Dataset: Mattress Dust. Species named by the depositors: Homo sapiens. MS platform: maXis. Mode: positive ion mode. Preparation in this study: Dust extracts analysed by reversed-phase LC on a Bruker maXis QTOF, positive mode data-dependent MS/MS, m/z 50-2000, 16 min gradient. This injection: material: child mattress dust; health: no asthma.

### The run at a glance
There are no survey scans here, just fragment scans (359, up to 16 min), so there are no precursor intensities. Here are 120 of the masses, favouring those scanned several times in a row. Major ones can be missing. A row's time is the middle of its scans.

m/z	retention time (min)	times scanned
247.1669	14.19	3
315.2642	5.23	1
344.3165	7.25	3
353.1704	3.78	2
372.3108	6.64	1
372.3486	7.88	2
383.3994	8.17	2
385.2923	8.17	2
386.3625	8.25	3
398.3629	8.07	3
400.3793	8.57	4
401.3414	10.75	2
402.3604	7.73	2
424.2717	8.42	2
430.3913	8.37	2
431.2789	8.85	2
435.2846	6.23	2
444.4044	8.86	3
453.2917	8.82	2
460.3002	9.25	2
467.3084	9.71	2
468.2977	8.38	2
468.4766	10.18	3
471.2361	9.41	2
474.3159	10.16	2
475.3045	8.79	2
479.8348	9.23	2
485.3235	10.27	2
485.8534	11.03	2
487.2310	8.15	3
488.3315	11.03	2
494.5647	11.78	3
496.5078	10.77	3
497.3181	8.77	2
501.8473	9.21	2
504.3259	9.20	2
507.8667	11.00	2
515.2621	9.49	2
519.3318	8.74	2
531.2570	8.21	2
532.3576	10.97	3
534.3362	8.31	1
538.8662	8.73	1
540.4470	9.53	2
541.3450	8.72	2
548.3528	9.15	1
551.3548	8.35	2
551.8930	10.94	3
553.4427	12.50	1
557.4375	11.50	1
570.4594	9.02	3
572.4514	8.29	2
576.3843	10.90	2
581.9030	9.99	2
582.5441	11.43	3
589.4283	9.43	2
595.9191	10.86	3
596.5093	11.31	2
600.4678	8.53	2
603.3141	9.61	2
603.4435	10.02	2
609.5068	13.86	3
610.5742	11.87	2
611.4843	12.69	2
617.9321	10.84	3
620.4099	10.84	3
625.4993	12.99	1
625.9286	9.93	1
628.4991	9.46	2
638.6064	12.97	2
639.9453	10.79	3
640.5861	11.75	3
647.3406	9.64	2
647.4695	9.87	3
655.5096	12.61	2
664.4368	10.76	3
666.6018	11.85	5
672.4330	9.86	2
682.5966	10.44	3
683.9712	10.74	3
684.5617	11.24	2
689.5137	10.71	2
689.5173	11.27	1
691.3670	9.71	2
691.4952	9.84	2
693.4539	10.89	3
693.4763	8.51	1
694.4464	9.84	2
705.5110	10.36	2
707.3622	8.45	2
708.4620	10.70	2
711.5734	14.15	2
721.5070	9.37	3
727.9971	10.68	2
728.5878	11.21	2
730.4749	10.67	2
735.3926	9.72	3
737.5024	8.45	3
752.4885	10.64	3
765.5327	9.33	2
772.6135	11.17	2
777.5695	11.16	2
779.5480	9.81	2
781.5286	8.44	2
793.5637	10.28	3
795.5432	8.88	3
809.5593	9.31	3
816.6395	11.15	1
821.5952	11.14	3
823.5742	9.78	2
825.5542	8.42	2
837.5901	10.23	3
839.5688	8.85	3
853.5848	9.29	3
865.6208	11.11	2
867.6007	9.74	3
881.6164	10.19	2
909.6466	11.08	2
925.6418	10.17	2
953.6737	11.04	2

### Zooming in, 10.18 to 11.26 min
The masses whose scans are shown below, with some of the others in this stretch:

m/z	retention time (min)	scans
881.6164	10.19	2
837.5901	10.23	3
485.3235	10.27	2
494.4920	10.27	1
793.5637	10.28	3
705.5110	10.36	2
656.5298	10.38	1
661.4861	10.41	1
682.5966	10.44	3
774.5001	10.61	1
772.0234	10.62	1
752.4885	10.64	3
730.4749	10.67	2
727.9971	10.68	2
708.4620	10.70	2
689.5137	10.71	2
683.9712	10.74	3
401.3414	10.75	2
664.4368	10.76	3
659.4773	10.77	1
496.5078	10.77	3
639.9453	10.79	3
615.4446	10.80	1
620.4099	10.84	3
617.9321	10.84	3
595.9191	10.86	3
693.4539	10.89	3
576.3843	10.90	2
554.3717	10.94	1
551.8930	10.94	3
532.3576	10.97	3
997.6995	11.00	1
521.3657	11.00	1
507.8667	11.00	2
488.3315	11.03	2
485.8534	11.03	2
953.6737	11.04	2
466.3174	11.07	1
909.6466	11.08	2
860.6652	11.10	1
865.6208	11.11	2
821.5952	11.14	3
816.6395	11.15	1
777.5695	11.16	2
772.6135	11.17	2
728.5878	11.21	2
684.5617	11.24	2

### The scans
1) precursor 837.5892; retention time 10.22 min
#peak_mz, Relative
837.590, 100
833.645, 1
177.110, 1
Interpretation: Best ion formula, uncertain: C42H86NaO14+. Another ion of the same compound would help confirm this.

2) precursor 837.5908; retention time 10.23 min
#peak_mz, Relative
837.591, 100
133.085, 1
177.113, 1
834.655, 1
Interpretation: C42H86NaO14+; most likely C42H86O14 as [M+Na]+. No structure assigned. Another ion of the same compound would help confirm this.
Peak formulas, by exact mass:
- 133.085 = C6H13O3+
- 837.591 = C42H86NaO14+ precursor

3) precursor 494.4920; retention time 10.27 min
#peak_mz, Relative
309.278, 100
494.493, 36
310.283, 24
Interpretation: C32H64NO2+; most likely C32H64NO2 as [M]+. No structure assigned. A better scan would help confirm this.
Possible structures for C32H64NO2 [M]+ (probability):
- 0.10 CCCCCCCCC=CCCCCCCCC(=O)OCC[N+](C)(C)CCCCCCCCCC (in silico)
- 0.90 none of these
Peak formulas, by exact mass:
- 309.278 = C20H37O2+
- 494.493 = C32H64NO2+ precursor

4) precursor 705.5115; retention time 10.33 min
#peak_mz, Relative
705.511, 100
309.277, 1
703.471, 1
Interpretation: Tentatively CCCCCCCCCCCCCCCCOCCOCCOCCOCCOCCOCCOCCOCCOCCOCCO or a related isomer (C36H74O11, [M+Na]+). Another ion of the same compound would help confirm this.

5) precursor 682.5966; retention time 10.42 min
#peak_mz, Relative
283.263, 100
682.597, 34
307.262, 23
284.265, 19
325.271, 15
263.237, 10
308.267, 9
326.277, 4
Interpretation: Best ion formula, uncertain: C41H80NO6+.
Peak formulas, by exact mass:
- 263.237 = C18H31O+
- 283.263 = C18H35O2+
- 307.262 = C20H35O2+
- 325.271 = C20H37O3+
- 682.597 = C41H80NO6+ precursor

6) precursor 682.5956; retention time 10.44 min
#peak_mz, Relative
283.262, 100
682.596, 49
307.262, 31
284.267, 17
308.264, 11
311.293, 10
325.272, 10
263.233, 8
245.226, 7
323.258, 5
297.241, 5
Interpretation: Best ion formula, uncertain: C41H80NO6+.
Peak formulas, by exact mass:
- 245.226 = C18H29+
- 283.262 = C18H35O2+
- 297.241 = C18H33O3+
- 307.262 = C20H35O2+
- 311.293 = C20H39O2+
- 323.258 = C20H35O3+
- 325.272 = C20H37O3+
- 682.596 = C41H80NO6+ precursor

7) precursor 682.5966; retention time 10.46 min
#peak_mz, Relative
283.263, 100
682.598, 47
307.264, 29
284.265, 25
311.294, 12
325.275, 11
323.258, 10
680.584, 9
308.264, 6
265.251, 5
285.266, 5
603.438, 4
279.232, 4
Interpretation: Best ion formula, uncertain: C41H80NO6+.
Peak formulas, by exact mass:
- 265.251 = C18H33O+
- 279.232 = C18H31O2+
- 283.263 = C18H35O2+
- 307.264 = C20H35O2+
- 311.294 = C20H39O2+
- 323.258 = C20H35O3+
- 325.275 = C20H37O3+
- 682.598 = C41H80NO6+ precursor

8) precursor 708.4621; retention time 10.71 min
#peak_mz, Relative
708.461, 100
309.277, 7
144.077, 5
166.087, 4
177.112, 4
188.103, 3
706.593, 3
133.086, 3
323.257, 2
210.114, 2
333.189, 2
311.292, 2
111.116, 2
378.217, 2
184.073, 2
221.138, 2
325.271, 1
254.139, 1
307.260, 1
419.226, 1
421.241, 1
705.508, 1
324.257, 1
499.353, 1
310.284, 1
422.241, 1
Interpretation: By mass alone: 111.116 C8H15+. Ranked ion formulas (unconfirmed): C39H67NO8P+ 0.21; C46H62NO5+ 0.10. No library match.

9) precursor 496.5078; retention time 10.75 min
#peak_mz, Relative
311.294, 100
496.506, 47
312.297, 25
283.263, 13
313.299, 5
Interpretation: Ranked ion formulas (unconfirmed): C32H66NO2+ 0.54. Top candidate: [M+H]+ of C32H65NO2. If C32H66NO2+: assigned ions: 311.294 C20H39O2+, 283.263 C18H35O2+. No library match.

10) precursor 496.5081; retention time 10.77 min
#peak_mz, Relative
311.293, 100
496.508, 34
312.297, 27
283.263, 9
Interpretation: Ranked ion formulas (unconfirmed): C32H66NO2+ 0.43. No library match.

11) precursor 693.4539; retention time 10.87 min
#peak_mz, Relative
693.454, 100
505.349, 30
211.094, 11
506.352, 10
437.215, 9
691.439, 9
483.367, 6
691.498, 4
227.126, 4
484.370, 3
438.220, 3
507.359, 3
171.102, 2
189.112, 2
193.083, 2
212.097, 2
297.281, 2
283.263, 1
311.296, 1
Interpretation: Best ion formula, uncertain: C37H66NaO10+.
Peak formulas, by exact mass:
- 171.102 = C9H15O3+
- 189.112 = C9H17O4+
- 193.083 = C9H14NaO3+
- 283.263 = C18H35O2+
- 297.281 = C19H37O2+
- 311.296 = C20H39O2+
- 437.215 = C21H34NaO8+
- 507.359 = C28H52NaO6+
- 693.454 = C37H66NaO10+ precursor

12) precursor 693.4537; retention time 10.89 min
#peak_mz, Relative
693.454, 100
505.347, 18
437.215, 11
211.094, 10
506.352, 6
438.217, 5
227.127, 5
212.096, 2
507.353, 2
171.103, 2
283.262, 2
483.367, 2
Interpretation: Best ion formula, uncertain: C37H66NaO10+.
Peak formulas, by exact mass:
- 171.103 = C9H15O3+
- 283.262 = C18H35O2+
- 437.215 = C21H34NaO8+
- 693.454 = C37H66NaO10+ precursor

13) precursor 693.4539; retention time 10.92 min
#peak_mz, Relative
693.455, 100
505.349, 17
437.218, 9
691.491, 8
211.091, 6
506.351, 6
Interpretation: Best ion formula, uncertain: C37H66NaO10+.
Peak formulas, by exact mass:
- 437.218 = C21H34NaO8+
- 693.455 = C37H66NaO10+ precursor

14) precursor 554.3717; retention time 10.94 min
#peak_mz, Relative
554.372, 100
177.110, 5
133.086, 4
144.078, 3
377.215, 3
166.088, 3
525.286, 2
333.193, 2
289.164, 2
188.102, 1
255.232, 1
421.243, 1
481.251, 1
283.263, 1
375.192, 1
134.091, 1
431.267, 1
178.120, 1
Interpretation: Ranked ion formulas (unconfirmed): C30H52NO8+ 0.09. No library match.

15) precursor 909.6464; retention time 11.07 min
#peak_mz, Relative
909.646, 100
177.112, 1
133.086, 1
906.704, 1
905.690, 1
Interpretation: C46H94NaO15+; most likely C46H94O15 as [M+Na]+. No structure assigned. Another ion of the same compound would help confirm this.
Peak formulas, by exact mass:
- 133.086 = C6H13O3+
- 909.646 = C46H94NaO15+ precursor

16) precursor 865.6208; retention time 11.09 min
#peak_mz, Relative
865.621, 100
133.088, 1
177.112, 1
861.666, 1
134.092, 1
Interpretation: Best ion formula, uncertain: C44H90NaO14+. Another ion of the same compound would help confirm this.

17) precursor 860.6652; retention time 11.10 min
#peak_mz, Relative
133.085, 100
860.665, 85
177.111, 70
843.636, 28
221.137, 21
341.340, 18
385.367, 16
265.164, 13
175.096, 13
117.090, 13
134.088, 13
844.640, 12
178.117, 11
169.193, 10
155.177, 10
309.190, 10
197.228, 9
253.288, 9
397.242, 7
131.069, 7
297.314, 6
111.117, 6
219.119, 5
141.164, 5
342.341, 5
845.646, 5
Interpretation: C44H94NO14+; most likely C44H90O14 as [M+NH4]+. No structure assigned.
Possible structures for C44H90O14 [M+NH4]+ (probability):
- 0.33 CCCCCCCCCCCCCCCCCCOCCOCCOCCOCCOCCOCCOCCOCCOCCOCCOCCOCCOCCO
- 0.67 none of these
Peak formulas, by exact mass:
- 111.117 = C8H15+
- 117.090 = C6H13O2+
- 131.069 = C6H11O3+
- 133.085 = C6H13O3+
- 141.164 = C10H21+
- 169.193 = C12H25+
- 175.096 = C8H15O4+
- 197.228 = C14H29+
- 221.137 = C10H21O5+
- 253.288 = C18H37+
- 265.164 = C12H25O6+
- 297.314 = C20H41O+
- 309.190 = C14H29O7+
- 341.340 = C22H45O2+
- 385.367 = C24H49O3+
- 397.242 = C18H37O9+
- 843.636 = C44H91O14+ (loss of NH3)
- 860.665 = C44H94NO14+ precursor

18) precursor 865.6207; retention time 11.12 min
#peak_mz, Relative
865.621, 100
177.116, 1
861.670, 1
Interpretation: Elutes with scan 17, and the two masses fit one molecule, C44H90O14, as [M+NH4]+ there and [M+Na]+ here. So this ion is probably C44H90NaO14+.

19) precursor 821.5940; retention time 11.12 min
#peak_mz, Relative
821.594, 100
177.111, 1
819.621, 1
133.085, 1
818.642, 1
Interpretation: Tentatively CCCCCCCCCCCCCCCCCCOCCOCCOCCOCCOCCOCCOCCOCCOCCOCCOCCOCCO or a related isomer (C42H86O13, [M+Na]+). Another ion of the same compound would help confirm this.
Peak formulas, by exact mass:
- 133.085 = C6H13O3+
- 821.594 = C42H86NaO13+ precursor

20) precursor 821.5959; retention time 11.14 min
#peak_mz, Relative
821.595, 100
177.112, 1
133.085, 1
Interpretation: Best ion formula, uncertain: C42H86NaO13+.
Possible structures for C42H86O13 [M+Na]+ (probability):
- 0.23 CCCCCCCCCCCCCCCCCCOCCOCCOCCOCCOCCOCCOCCOCCOCCOCCOCCOCCO
- 0.14 CCCCCCCCCCCCOCC(C)OCC(C)OCC(C)OCC(C)OCC(C)OCC(C)OCCOCCOCCOCCOCCOCCO
- 0.63 none of these
Peak formulas, by exact mass:
- 133.085 = C6H13O3+
- 821.595 = C42H86NaO13+ precursor

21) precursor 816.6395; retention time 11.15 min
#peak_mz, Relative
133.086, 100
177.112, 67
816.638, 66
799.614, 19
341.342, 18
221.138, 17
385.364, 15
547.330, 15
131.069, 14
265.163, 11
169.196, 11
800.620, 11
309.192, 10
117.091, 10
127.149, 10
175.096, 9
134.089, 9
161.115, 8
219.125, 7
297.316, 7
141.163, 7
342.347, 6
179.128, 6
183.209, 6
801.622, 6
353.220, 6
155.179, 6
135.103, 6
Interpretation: Appears at about the same time as scan 19, and together they fit one molecule, C42H86O13, as [M+Na]+ there and [M+NH4]+ here. Tentatively CCCCCCCCCCCCCCCCCCOCCOCCOCCOCCOCCOCCOCCOCCOCCOCCOCCOCCO or a related isomer (C42H86O13, [M+NH4]+).
Possible structures for C42H86O13 [M+NH4]+ (probability):
- 0.40 CCCCCCCCCCCCCCCCCCOCCOCCOCCOCCOCCOCCOCCOCCOCCOCCOCCOCCO
- 0.03 CC(CCC(COCCOCCOCCOCCOCCOCCOCCOCCOCCOCCOCCOCCO)C(C)CC(C)(C)C)CC(C)(C)C
- 0.57 none of these
Peak formulas, by exact mass:
- 117.091 = C6H13O2+
- 127.149 = C9H19+
- 131.069 = C6H11O3+
- 133.086 = C6H13O3+
- 135.103 = C6H15O3+
- 141.163 = C10H21+
- 155.179 = C11H23+
- 161.115 = C8H17O3+
- 169.196 = C12H25+
- 175.096 = C8H15O4+
- 179.128 = C8H19O4+
- 183.209 = C13H27+
- 221.138 = C10H21O5+
- 265.163 = C12H25O6+
- 297.316 = C20H41O+
- 309.192 = C14H29O7+
- 341.342 = C22H45O2+
- 385.364 = C24H49O3+
- 547.330 = C24H51O13+
- 799.614 = C42H87O13+ (loss of NH3)
- 816.638 = C42H90NO13+ precursor

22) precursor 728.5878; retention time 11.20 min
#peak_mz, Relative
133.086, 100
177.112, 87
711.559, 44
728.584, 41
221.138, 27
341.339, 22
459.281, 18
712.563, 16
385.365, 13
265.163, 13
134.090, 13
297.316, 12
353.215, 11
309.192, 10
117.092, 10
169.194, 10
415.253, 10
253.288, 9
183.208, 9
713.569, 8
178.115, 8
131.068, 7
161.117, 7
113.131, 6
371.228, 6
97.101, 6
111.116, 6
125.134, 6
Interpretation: Tentatively CCCCCCCCCCCCCCCCCCOCCOCCOCCOCCOCCOCCOCCOCCOCCOCCO or a related isomer (C38H78O11, [M+NH4]+). A better scan would help confirm this.
Possible structures for C38H78O11 [M+NH4]+ (probability):
- 0.31 CCCCCCCCCCCCCCCCCCOCCOCCOCCOCCOCCOCCOCCOCCOCCOCCO
- 0.69 none of these
Peak formulas, by exact mass:
- 97.101 = C7H13+
- 111.116 = C8H15+
- 113.131 = C8H17+
- 117.092 = C6H13O2+
- 125.134 = C9H17+
- 131.068 = C6H11O3+
- 161.117 = C8H17O3+
- 169.194 = C12H25+
- 183.208 = C13H27+
- 253.288 = C18H37+
- 265.163 = C12H25O6+
- 297.316 = C20H41O+
- 309.192 = C14H29O7+
- 341.339 = C22H45O2+
- 353.215 = C16H33O8+
- 371.228 = C16H35O9+
- 385.365 = C24H49O3+
- 415.253 = C18H39O10+
- 459.281 = C20H43O11+
- 711.559 = C38H79O11+ (loss of NH3)
- 728.584 = C38H82NO11+ precursor

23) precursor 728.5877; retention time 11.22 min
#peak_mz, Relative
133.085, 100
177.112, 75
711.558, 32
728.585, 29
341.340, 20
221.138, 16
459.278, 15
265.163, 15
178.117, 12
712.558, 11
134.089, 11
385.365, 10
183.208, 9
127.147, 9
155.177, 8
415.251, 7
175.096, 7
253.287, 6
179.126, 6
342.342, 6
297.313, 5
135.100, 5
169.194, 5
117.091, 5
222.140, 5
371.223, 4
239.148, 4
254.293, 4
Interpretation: Tentatively CCCCCCCCCCCCCCCCCCOCCOCCOCCOCCOCCOCCOCCOCCOCCOCCO or a related isomer (C38H78O11, [M+NH4]+). Class: Organooxygen compounds.
Possible structures for C38H78O11 [M+NH4]+ (probability):
- 0.38 CCCCCCCCCCCCCCCCCCOCCOCCOCCOCCOCCOCCOCCOCCOCCOCCO
- 0.62 none of these
Peak formulas, by exact mass:
- 117.091 = C6H13O2+
- 127.147 = C9H19+
- 135.100 = C6H15O3+
- 169.194 = C12H25+
- 175.096 = C8H15O4+
- 179.126 = C8H19O4+
- 239.148 = C10H23O6+
- 253.287 = C18H37+
- 265.163 = C12H25O6+
- 297.313 = C20H41O+
- 341.340 = C22H45O2+
- 385.365 = C24H49O3+
- 415.251 = C18H39O10+
- 459.278 = C20H43O11+
- 711.558 = C38H79O11+ (loss of NH3)
- 712.558 = C37H78NO11+ (loss of CH4)
- 728.585 = C38H82NO11+ precursor

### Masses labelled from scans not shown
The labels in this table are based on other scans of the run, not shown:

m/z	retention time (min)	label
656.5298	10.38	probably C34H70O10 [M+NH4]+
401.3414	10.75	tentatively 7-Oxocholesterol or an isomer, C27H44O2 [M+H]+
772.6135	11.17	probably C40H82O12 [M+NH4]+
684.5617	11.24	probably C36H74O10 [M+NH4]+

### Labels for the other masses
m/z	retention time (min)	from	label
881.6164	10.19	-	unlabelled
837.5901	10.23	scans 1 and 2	probably C42H86O14 [M+Na]+
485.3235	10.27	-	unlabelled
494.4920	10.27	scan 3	probably C32H64NO2 [M]+
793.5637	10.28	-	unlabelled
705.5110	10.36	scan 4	tentatively CCCCCCCCCCCCCCCCOCCOCCOCCOCCOCCOCCOCCOCCOCCOCCO or an isomer, C36H74O11 [M+Na]+, usually a lab contaminant
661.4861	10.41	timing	probably [M+Na]+ of the molecule that gives 656.5298 (C34H70O10)
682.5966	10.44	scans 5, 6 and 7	tentatively C41H80NO6+
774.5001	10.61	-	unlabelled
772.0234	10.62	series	likely a PEG-type polymer or detergent, in a series 44.026 Da apart in neutral mass
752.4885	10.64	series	likely a PEG-type polymer or detergent, in a series 44.026 Da apart in neutral mass
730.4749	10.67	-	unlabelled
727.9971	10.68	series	likely a PEG-type polymer or detergent, in a series 44.026 Da apart in neutral mass
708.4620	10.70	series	likely a PEG-type polymer or detergent, in a series 44.026 Da apart in neutral mass
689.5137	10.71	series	likely a PEG-type polymer or detergent, in a series 44.026 Da apart in neutral mass
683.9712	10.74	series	likely a PEG-type polymer or detergent, in a series 44.026 Da apart in neutral mass
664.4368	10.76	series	likely a PEG-type polymer or detergent, in a series 44.026 Da apart in neutral mass
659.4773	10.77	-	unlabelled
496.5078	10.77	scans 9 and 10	unlabelled
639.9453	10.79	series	likely a PEG-type polymer or detergent, in a series 44.026 Da apart in neutral mass
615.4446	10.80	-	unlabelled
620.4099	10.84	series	likely a PEG-type polymer or detergent, in a series 44.026 Da apart in neutral mass
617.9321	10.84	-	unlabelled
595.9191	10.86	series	likely a PEG-type polymer or detergent, in a series 44.026 Da apart in neutral mass
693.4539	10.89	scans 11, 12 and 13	tentatively C37H66NaO10+
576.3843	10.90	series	likely a PEG-type polymer or detergent, in a series 44.026 Da apart in neutral mass
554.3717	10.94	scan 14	unlabelled
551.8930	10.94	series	likely a PEG-type polymer or detergent, in a series 44.026 Da apart in neutral mass
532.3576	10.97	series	likely a PEG-type polymer or detergent, in a series 44.026 Da apart in neutral mass
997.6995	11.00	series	likely a PEG-type polymer or detergent, in a series 44.026 Da apart in neutral mass
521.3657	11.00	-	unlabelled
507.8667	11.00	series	likely a PEG-type polymer or detergent, in a series 44.026 Da apart in neutral mass
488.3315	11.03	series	likely a PEG-type polymer or detergent, in a series 44.026 Da apart in neutral mass
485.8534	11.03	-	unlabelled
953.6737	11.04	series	likely a PEG-type polymer or detergent, in a series 44.026 Da apart in neutral mass
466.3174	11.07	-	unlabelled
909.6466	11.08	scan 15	probably C46H94O15 [M+Na]+, in a PEG-type series, so probably a contaminant
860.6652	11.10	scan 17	probably C44H90O14 [M+NH4]+
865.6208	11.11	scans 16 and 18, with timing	probably [M+Na]+ of the molecule that gives 860.6652 (C44H90O14)
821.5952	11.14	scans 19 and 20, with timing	probably [M+Na]+ of the molecule that gives 816.6395 (C42H86O13), usually a lab contaminant
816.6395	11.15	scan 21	tentatively CCCCCCCCCCCCCCCCCCOCCOCCOCCOCCOCCOCCOCCOCCOCCOCCOCCOCCO or an isomer, C42H86O13 [M+NH4]+, usually a lab contaminant
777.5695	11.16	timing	probably [M+Na]+ of the molecule that gives 772.6135 (C40H82O12)
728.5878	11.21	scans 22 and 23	tentatively CCCCCCCCCCCCCCCCCCOCCOCCOCCOCCOCCOCCOCCOCCOCCOCCO or an isomer, C38H78O11 [M+NH4]+, usually a lab contaminant

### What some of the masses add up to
- At 10.38 min, 2 masses probably come from one molecule, C34H70O10: 656.5298 [M+NH4]+ and 661.4861 [M+Na]+.
- At 11.10 min, 2 masses probably come from one molecule, C44H90O14: 860.6652 [M+NH4]+ and 865.6208 [M+Na]+.
- At 11.15 min, 2 masses probably come from one molecule, tentatively CCCCCCCCCCCCCCCCCCOCCOCCOCCOCCOCCOCCOCCOCCOCCOCCOCCOCCO or an isomer (C42H86O13), usually a lab contaminant: 816.6395 [M+NH4]+ and 821.5952 [M+Na]+.
- At 11.17 min, 2 masses probably come from one molecule, C40H82O12: 772.6135 [M+NH4]+ and 777.5695 [M+Na]+.